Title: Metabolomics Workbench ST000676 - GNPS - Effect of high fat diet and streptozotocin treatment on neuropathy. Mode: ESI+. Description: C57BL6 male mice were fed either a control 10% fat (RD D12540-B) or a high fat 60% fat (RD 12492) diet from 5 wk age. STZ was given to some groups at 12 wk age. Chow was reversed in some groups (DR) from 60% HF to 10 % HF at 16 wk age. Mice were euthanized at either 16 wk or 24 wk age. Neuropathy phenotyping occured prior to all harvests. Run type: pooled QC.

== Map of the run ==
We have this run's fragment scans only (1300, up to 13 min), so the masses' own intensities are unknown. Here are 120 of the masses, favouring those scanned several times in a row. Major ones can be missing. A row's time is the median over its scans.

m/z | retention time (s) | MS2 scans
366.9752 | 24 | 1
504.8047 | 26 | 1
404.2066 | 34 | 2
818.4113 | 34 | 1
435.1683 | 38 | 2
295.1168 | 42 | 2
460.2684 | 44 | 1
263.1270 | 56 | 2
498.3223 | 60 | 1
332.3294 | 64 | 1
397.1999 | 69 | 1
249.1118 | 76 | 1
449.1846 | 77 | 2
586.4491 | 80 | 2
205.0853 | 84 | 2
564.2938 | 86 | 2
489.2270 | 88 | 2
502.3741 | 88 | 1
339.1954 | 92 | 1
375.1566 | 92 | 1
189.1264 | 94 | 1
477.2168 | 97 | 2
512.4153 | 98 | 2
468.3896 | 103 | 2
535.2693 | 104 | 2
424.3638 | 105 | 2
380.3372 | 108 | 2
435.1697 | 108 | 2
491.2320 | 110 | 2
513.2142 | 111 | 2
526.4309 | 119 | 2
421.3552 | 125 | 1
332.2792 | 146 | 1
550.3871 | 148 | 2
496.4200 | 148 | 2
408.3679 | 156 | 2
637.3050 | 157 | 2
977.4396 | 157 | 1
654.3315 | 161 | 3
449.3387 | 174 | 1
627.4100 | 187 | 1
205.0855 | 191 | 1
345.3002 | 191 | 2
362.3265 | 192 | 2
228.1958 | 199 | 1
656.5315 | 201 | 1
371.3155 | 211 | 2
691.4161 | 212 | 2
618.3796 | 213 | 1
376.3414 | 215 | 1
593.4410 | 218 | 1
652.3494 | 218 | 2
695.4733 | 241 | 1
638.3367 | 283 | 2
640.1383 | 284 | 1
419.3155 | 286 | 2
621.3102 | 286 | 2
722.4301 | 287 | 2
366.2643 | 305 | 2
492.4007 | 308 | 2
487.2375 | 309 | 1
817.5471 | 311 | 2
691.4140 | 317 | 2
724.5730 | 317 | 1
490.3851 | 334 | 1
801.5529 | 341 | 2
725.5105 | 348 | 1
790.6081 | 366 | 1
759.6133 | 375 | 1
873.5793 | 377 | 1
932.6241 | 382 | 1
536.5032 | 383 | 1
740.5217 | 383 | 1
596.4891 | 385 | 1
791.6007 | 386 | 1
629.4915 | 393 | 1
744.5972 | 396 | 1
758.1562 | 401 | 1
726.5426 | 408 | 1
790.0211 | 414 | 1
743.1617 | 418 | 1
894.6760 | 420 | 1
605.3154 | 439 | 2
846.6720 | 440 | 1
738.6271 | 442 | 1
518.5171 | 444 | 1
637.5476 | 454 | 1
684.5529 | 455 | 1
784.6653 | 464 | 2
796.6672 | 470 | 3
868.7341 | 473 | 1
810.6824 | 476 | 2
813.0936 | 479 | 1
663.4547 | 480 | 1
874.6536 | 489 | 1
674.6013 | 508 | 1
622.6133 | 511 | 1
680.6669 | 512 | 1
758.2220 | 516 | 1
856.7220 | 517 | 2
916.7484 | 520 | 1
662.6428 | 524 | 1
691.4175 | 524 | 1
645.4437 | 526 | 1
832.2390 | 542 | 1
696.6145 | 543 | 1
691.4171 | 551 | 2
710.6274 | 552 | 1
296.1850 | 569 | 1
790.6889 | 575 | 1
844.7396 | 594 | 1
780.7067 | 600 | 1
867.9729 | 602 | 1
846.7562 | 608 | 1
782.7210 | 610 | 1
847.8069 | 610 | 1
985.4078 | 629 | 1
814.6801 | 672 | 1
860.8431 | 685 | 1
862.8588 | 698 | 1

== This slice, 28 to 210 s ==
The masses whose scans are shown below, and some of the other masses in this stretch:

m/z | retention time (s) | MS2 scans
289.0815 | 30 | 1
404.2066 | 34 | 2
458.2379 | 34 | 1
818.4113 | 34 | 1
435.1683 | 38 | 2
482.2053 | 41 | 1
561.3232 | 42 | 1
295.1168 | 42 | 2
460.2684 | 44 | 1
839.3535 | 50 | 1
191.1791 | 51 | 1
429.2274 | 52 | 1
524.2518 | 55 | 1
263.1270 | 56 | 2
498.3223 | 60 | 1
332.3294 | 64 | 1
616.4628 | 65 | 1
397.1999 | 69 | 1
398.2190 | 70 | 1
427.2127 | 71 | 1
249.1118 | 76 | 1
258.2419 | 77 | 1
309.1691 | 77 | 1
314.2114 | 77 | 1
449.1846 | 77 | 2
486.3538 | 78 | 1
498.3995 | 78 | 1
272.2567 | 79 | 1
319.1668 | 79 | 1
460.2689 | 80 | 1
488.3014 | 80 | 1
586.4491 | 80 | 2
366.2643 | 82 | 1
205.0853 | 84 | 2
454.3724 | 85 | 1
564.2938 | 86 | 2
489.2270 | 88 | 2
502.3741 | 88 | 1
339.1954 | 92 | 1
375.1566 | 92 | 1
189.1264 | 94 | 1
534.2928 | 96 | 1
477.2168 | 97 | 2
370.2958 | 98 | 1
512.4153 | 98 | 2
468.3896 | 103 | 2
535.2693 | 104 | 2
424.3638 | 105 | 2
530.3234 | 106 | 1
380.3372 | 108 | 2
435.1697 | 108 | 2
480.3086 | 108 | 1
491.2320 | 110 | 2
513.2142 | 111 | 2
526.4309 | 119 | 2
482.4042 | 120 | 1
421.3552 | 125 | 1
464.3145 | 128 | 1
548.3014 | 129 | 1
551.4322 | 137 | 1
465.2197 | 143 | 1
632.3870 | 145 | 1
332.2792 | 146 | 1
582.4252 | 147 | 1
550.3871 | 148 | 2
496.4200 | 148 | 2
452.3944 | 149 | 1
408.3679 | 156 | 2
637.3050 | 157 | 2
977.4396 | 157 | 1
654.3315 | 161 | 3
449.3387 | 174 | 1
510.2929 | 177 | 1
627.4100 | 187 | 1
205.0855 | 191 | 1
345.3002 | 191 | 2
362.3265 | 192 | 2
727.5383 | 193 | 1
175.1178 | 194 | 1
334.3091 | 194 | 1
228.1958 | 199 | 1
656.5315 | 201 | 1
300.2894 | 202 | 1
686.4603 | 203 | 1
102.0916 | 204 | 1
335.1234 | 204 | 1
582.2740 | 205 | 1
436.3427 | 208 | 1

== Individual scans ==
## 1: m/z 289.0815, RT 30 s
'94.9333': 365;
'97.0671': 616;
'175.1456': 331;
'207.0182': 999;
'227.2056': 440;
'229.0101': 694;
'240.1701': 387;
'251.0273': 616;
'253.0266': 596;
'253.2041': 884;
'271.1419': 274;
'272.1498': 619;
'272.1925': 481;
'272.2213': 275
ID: No confident match or formula.

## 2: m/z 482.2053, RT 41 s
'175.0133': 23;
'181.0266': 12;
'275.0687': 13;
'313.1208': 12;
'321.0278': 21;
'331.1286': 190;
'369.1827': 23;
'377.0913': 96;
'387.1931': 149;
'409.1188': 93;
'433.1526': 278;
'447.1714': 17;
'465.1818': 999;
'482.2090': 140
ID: Best ion formula, uncertain: C20H38NO8P2+. This scan alone may not settle the call. Confidence 0.69.
Peaks: 409.1188 C16H27O8P2+ (C4H11N lost); 433.1526 C19H31O7P2+; 465.1818 C20H35O8P2+ (NH3 lost); 482.2090 C20H38NO8P2+ (precursor)

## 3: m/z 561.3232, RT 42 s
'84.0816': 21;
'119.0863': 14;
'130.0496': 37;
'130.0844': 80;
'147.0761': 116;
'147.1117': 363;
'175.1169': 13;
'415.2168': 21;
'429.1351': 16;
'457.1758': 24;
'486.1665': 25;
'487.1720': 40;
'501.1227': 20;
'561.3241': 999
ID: Fragments with one fitting formula: 147.1117 C6H15N2O2+, 130.0496 C5H8NO3+, 84.0816 C5H10N+.

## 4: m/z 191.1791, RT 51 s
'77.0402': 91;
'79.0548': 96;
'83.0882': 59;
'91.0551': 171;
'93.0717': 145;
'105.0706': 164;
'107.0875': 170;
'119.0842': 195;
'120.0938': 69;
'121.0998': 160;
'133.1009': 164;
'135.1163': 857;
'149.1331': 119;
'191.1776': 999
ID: Composition C14H23+; not identified further. Confidence 1.00.
Peaks: 79.0548 C6H7+ (C8H16 lost); 91.0551 C7H7+ (C7H16 lost); 105.0706 C8H9+ (C6H14 lost); 119.0842 C9H11+ (C5H12 lost); 121.0998 C9H13+ (C5H10 lost); 133.1009 C10H13+ (C4H10 lost); 135.1163 C10H15+ (C4H8 lost); 149.1331 C11H17+ (C3H6 lost); 191.1776 C14H23+ (precursor)

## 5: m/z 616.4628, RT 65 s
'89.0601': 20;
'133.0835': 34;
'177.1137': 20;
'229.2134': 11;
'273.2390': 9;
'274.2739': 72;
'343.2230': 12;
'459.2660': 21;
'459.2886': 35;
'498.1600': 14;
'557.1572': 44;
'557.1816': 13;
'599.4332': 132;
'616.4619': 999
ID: Composition C30H66NO11+; not identified further. This scan alone may not settle the call. Confidence 0.97.
Peaks: 89.0601 C4H9O2+; 177.1137 C11H15NO+•; 274.2739 C16H36NO2+; 599.4332 C30H63O11+ (NH3 lost); 616.4619 C30H66NO11+ (precursor)

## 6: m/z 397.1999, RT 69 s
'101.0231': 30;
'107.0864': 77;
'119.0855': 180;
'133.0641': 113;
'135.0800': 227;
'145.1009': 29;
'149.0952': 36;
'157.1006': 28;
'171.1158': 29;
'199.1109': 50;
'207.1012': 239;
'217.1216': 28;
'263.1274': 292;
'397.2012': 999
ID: Best ion formula, uncertain: C24H29O5+. Confidence 0.58.
Peaks: 101.0231 C4H5O3+; 107.0864 C8H11+; 119.0855 C9H11+; 133.0641 C9H9O+; 135.0800 C9H11O+; 145.1009 C11H13+; 149.0952 C10H13O+; 157.1006 C12H13+; 171.1158 C13H15+; 199.1109 C14H15O+ (C10H14O4 lost); 207.1012 C12H15O3+ (C12H14O2 lost); 217.1216 C14H17O2+ (C10H12O3 lost); 263.1274 C15H19O4+ (C9H10O lost); 397.2012 C24H29O5+ (precursor)
Possible structures for C24H30O6 [M+H-H2O]+ (probability): Dimethyldibenzylidene sorbitol, Cc1ccc(C2OC3COC(c4ccc(C)c(C)c4)OC3C(C(O)CO)O2)cc1C: 10%; Cc1cc(C)cc(C2OC3COC(c4cc(C)cc(C)c4)OC3C(C(O)CO)O2)c1: 3%; something else: 87%

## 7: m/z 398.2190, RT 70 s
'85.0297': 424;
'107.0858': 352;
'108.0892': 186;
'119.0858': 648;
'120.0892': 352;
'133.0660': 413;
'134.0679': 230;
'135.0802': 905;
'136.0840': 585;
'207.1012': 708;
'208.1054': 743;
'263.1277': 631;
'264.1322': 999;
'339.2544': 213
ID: Fragments with one fitting formula: 119.0858 C9H11+, 107.0858 C8H11+.

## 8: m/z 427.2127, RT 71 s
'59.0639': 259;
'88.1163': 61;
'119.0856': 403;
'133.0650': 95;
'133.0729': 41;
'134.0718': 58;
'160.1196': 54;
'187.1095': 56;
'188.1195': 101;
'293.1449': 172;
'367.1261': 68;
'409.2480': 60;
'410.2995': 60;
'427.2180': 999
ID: Fragments with one fitting formula: 119.0856 C9H11+.

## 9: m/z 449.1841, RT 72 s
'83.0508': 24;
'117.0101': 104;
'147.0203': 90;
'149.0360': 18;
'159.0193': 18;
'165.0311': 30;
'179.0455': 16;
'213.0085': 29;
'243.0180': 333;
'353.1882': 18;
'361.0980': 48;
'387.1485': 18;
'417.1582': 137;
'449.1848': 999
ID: Best ion formula, uncertain: C20H35O7P2+. Confidence 0.58.
Peaks: 147.0203 C5H8O3P+; 149.0360 C5H10O3P+; 159.0193 C6H8O3P+; 165.0311 C5H10O4P+; 179.0455 C6H12O4P+; 243.0180 C6H13O6P2+; 353.1882 C19H30O4P+ (CH5O3P lost); 361.0980 C15H23O6P2+ (C5H12O lost); 387.1485 C18H29O5P2+ (C2H6O2 lost); 417.1582 C19H31O6P2+ (CH4O lost); 449.1848 C20H35O7P2+ (precursor)

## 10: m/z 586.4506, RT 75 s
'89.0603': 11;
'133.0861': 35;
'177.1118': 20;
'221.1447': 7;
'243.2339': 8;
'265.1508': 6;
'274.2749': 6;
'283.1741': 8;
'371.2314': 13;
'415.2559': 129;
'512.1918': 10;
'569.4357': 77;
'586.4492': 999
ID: Ion C29H64NO10+, likely [M+NH4]+ of C29H60O10; structure open. This scan alone may not settle the call. Confidence 0.70.
Peaks: 89.0603 C4H9O2+; 133.0861 C6H13O3+; 177.1118 C8H17O4+; 274.2749 C16H36NO2+; 283.1741 C12H27O7+; 415.2559 C18H39O10+ (C11H25N lost); 586.4492 C29H64NO10+ (precursor)
Possible structures for C29H60O10 [M+NH4]+ (probability): CCCCCCCCCCCOCCOCCOCCOCCOCCOCCOCCOCCOCCO: 39%; something else: 61%

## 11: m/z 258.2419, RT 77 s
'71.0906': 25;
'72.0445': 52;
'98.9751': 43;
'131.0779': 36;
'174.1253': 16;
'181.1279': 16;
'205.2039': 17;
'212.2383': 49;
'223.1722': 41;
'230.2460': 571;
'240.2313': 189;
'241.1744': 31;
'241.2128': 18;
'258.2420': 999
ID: Best ion formula, uncertain: C15H32NO2+. Confidence 0.79.
Peaks: 72.0445 C3H6NO+ (C12H26O lost); 212.2383 C14H30N+ (CH2O2 lost); 230.2460 C14H32NO+ (CO lost); 240.2313 C15H30NO+ (H2O lost); 258.2420 C15H32NO2+ (precursor)

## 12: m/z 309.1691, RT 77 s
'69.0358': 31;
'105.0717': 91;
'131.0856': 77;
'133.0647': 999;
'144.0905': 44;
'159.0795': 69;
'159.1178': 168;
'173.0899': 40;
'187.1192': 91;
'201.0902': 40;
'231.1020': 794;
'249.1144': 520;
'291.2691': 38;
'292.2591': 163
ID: Best ion formula, uncertain: C17H25O5+. This scan alone may not settle the call. Confidence 0.73.
Peaks: 131.0856 C10H11+ (C7H14O5 lost); 133.0647 C9H9O+ (C8H16O4 lost); 159.0795 C11H11O+ (C6H14O4 lost); 231.1020 C14H15O3+

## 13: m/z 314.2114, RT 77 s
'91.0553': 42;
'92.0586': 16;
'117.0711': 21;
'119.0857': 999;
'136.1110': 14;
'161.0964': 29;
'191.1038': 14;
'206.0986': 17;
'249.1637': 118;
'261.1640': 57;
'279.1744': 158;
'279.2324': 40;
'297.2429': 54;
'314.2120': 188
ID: Ion C20H28NO2+, likely [M+NH4]+ of C20H24O2; structure open. Confidence 0.79.
Peaks: 119.0857 C9H11+ (C11H17NO2 lost); 249.1637 C19H21+; 261.1640 C20H21+ (2 H2O + NH3 lost); 279.1744 C20H23O+ (H2O + NH3 lost); 314.2120 C20H28NO2+ (precursor)

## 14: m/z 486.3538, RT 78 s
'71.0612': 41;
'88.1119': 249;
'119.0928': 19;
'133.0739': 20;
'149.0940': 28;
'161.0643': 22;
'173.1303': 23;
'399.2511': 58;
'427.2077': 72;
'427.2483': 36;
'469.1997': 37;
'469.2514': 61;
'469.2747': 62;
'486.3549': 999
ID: Fragments with one fitting formula: 88.1119 C5H14N+, 71.0612 C3H7N2+.

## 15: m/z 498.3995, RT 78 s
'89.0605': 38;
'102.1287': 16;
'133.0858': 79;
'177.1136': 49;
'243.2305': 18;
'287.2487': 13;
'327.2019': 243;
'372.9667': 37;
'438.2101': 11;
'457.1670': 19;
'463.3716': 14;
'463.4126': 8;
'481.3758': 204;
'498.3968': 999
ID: Ion C25H56NO8+, likely [M+NH4]+ of C25H52O8; structure open. Confidence 0.97. Class: Organooxygen compounds.
Peaks: 89.0605 C4H9O2+; 133.0858 C6H13O3+; 177.1136 C11H15NO+•; 243.2305 C15H31O2+; 327.2019 C14H31O8+ (C11H25N lost); 481.3758 C25H53O8+ (NH3 lost); 498.3968 C25H56NO8+ (precursor)

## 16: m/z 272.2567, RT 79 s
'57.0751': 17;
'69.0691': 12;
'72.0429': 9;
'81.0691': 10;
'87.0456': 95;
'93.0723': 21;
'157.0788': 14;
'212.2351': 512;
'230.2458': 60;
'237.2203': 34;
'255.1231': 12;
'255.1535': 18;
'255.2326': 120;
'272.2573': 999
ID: Precursor loses C2H2O to 230.2458, C2H4O2 to 212.2351.

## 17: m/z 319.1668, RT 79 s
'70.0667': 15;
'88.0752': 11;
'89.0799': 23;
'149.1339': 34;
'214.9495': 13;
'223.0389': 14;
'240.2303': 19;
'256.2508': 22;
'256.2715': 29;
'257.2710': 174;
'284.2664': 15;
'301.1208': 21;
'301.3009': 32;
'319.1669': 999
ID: Appears at about the same time as scan 13, and the two masses fit one molecule, C20H24O2, as [M+NH4]+ there and [M+Na]+ here. So this ion is probably C20H24NaO2+.

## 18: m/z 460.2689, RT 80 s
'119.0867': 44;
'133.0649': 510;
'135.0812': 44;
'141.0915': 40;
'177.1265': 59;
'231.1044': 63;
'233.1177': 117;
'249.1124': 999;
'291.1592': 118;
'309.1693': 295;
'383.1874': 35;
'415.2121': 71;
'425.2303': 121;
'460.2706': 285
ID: Ion C26H38NO6+, likely [M+NH4]+ of C26H34O6; structure open. Confidence 0.82.
Peaks: 133.0649 C9H9O+; 135.0812 C9H11O+; 177.1265 C12H17O+; 233.1177 C14H17O3+; 249.1124 C14H17O4+; 291.1592 C17H23O4+ (C9H15NO2 lost); 309.1693 C17H25O5+ (C9H13NO lost); 415.2121 C24H31O6+ (C2H7N lost); 425.2303 C26H33O5+ (H2O + NH3 lost); 460.2706 C26H38NO6+ (precursor)

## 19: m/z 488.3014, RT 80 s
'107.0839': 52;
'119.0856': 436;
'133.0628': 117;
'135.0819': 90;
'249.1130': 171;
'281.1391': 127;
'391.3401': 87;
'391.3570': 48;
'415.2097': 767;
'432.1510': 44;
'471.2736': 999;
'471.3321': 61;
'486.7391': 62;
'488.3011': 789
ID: Best ion formula, uncertain: C28H42NO6+. This scan alone may not settle the call. Confidence 0.85.
Peaks: 119.0856 C9H11+; 249.1130 C14H17O4+; 281.1391 C15H21O5+; 415.2097 C24H31O6+ (C4H11N lost); 471.2736 C28H39O6+ (NH3 lost); 488.3011 C28H42NO6+ (precursor)

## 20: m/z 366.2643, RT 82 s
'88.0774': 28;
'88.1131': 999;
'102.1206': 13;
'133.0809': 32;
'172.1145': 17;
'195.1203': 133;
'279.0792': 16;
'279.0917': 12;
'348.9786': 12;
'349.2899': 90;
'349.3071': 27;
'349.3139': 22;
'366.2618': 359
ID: Fragments with one fitting formula: 88.1131 C5H14N+. Formula candidates: C21H36NO4+ 0.35.

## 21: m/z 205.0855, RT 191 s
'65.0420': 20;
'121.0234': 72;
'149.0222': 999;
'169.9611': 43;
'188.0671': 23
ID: Ion C12H13O3+, likely [M+H]+ of C12H12O3; structure open. Confidence 0.77.
Peaks: 149.0222 C8H5O3+ (C4H8 lost)

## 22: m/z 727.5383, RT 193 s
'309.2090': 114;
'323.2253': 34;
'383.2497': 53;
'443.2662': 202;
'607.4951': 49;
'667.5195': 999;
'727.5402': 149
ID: Precursor loses C2H4O2 to 667.5195. Formula candidates: C40H76N2O7P+ 0.17.

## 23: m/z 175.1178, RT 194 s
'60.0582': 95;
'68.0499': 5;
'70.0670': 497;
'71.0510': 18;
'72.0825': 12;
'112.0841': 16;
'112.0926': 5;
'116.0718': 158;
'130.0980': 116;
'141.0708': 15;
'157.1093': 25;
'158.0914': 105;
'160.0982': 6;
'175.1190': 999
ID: Best ion formula, uncertain: C6H15N4O2+. This scan alone may not settle the call.

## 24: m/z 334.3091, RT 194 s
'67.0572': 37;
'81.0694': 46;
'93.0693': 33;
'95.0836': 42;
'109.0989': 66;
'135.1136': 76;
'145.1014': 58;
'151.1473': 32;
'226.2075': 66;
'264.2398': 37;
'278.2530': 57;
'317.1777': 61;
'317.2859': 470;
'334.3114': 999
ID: Best ion formula, uncertain: C22H40NO+.

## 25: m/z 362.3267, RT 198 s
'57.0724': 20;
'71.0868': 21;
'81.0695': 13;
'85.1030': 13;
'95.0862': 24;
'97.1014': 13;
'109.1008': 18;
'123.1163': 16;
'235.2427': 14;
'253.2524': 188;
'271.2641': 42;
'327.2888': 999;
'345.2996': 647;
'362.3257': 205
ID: Likely the lipid MG 17:0 (C20H40O4, [M+NH4]+). Confidence 0.83.
Peaks: 253.2524 C17H33O+; 271.2641 C17H35O2+ (C3H9NO2 lost); 327.2888 C20H39O3+ (H2O + NH3 lost); 345.2996 C20H41O4+ (NH3 lost); 362.3257 C20H44NO4+ (precursor)

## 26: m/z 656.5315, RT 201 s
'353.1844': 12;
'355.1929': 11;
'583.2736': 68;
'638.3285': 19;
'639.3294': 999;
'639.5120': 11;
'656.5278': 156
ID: Best ion formula, uncertain: C34H74NO10+. This scan alone may not settle the call. Much of the strong signal is not assigned to this ion.

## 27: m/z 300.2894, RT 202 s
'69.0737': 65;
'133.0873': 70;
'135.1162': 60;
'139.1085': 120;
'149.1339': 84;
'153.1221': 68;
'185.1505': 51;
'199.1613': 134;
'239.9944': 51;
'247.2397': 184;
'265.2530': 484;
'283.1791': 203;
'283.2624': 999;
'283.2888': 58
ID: Precursor loses NH3 to 283.2624, H2O + NH3 to 265.2530. Formula candidates: C18H38NO2+ 0.80. The first would be C18H37NO2 as [M+H]+. If C18H38NO2+: assigned product ions: 283.2624 C18H35O2+, 265.2530 C18H33O+, 135.1162 C10H15+.

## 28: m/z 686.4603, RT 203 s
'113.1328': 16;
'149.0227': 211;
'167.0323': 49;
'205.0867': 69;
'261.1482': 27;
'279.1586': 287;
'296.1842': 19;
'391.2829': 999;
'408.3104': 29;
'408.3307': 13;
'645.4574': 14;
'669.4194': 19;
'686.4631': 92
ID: Best ion formula, uncertain: C40H64NO8+. Another ion of the same compound would help confirm this. Confidence 0.53.
Peaks: 149.0227 C8H5O3+; 205.0867 C12H13O3+; 279.1586 C16H23O4+; 391.2829 C24H39O4+; 686.4631 C40H64NO8+ (precursor)

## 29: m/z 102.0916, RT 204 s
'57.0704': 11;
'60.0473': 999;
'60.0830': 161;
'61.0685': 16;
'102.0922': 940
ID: Best ion formula, uncertain: C5H12NO+.

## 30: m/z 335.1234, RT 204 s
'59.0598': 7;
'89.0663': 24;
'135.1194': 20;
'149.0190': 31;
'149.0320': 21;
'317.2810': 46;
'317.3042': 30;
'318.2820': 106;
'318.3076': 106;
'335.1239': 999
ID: Best ion formula, uncertain: C19H20NaO4+. Another ion of the same compound would help confirm this.

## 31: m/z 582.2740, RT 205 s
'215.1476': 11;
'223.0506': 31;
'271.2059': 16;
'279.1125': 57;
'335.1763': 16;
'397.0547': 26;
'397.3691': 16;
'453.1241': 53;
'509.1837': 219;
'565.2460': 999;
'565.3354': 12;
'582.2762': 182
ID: Best ion formula, uncertain: C29H46NO7P2+. Confidence 0.59.
Peaks: 453.1241 C21H27O7P2+ (C8H19N lost); 509.1837 C25H35O7P2+ (C4H11N lost); 565.2460 C29H43O7P2+ (NH3 lost); 582.2762 C29H46NO7P2+ (precursor)

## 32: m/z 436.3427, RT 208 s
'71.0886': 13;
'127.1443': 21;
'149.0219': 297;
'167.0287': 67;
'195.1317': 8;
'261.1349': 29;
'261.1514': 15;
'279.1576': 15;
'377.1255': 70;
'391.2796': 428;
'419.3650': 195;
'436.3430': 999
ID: Composition C26H46NO4+; not identified further. This scan alone may not settle the call.

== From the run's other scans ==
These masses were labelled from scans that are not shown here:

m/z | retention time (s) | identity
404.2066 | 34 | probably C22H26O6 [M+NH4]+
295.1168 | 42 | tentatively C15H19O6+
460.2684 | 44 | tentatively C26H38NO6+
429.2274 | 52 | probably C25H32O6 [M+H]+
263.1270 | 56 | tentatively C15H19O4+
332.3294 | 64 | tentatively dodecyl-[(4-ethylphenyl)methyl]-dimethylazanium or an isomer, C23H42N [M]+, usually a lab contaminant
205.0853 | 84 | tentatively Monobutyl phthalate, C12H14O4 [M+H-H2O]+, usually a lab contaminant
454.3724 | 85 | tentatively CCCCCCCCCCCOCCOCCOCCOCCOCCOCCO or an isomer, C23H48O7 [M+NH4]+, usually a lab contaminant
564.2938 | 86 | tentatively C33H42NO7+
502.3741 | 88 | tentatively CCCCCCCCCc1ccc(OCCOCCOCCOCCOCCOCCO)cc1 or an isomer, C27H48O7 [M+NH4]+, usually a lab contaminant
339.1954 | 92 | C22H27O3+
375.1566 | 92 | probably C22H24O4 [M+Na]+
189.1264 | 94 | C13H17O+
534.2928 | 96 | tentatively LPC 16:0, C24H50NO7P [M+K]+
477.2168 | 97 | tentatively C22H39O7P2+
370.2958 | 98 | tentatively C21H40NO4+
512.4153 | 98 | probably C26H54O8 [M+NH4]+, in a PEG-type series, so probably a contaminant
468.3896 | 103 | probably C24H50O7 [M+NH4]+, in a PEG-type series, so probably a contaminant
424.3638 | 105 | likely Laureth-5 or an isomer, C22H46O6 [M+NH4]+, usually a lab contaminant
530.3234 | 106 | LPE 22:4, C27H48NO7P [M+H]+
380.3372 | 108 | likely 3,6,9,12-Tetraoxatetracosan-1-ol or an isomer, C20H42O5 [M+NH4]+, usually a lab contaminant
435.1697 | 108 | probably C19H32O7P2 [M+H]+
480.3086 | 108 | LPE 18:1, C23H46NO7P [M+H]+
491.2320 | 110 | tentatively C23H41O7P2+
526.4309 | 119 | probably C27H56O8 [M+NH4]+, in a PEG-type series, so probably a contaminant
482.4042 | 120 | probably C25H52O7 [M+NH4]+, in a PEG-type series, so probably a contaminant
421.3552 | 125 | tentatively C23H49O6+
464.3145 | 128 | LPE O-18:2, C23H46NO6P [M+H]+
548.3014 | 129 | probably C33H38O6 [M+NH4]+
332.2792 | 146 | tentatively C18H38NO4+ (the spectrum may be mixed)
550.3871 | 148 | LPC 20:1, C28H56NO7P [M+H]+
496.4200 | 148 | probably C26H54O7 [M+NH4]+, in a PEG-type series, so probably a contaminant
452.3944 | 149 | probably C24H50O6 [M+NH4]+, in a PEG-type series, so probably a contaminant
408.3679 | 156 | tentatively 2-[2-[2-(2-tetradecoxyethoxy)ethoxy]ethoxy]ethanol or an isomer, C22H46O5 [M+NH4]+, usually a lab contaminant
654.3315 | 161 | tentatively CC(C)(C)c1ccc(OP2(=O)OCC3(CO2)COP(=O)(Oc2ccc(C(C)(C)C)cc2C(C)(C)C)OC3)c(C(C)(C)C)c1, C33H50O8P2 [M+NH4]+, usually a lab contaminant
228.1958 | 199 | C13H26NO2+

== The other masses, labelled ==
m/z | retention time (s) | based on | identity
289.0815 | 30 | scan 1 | unknown
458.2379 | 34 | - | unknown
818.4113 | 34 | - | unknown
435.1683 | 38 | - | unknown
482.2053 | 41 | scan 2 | tentatively C20H38NO8P2+
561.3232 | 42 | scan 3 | unknown
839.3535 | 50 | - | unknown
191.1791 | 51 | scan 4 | C14H23+
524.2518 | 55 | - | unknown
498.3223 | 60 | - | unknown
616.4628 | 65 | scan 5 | probably C30H66NO11+
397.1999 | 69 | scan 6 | tentatively C24H29O5+
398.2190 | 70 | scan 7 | unknown
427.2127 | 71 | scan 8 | unknown
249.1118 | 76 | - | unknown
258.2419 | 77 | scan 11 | tentatively C15H32NO2+
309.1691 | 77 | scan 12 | tentatively C17H25O5+
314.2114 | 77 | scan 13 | probably C20H24O2 [M+NH4]+
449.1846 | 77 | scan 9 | tentatively C20H35O7P2+
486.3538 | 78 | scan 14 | unknown
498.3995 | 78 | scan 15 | probably C25H52O8 [M+NH4]+
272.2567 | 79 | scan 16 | unknown
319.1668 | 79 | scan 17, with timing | probably [M+Na]+ of the molecule that gives 314.2114 (C20H24O2)
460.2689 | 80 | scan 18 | probably C26H34O6 [M+NH4]+
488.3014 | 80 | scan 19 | tentatively C28H42NO6+
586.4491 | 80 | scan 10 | probably C29H60O10 [M+NH4]+
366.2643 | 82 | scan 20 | unknown
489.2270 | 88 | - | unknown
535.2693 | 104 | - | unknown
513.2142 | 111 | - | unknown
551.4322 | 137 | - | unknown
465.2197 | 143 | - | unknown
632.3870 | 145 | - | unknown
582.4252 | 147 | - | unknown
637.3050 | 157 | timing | probably [M+H]+ of the molecule that gives 654.3315 (C33H50O8P2), usually a lab contaminant
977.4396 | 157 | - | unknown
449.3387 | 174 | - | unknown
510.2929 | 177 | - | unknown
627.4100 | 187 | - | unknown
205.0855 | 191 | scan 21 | probably C12H12O3 [M+H]+
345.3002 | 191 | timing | probably [M+H]+ of the molecule that gives 362.3265 (likely MG 17:0)
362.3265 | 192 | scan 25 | likely MG 17:0, C20H40O4 [M+NH4]+
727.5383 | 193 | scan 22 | unknown
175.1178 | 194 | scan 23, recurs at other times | tentatively C6H15N4O2+ (perhaps background, or a peak's tail)
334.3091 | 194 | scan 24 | tentatively C22H40NO+
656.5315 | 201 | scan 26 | tentatively C34H74NO10+ (the spectrum may be mixed)
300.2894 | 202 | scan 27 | unknown
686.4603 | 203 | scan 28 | tentatively C40H64NO8+
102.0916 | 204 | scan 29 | tentatively C5H12NO+
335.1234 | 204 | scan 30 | tentatively C19H20NaO4+
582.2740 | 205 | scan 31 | tentatively C29H46NO7P2+
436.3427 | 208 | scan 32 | probably C26H46NO4+

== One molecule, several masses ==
- At 77 s, 2 masses probably come from one molecule, C20H24O2: 314.2114 [M+NH4]+ and 319.1668 [M+Na]+.
- At 161 s, 2 masses probably come from one molecule, tentatively CC(C)(C)c1ccc(OP2(=O)OCC3(CO2)COP(=O)(Oc2ccc(C(C)(C)C)cc2C(C)(C)C)OC3)c(C(C)(C)C)c1 (C33H50O8P2), usually a lab contaminant: 654.3315 [M+NH4]+ and 637.3050 [M+H]+.
- At 192 s, 2 masses probably come from one molecule, likely MG 17:0 (C20H40O4): 362.3265 [M+NH4]+ and 345.3002 [M+H]+.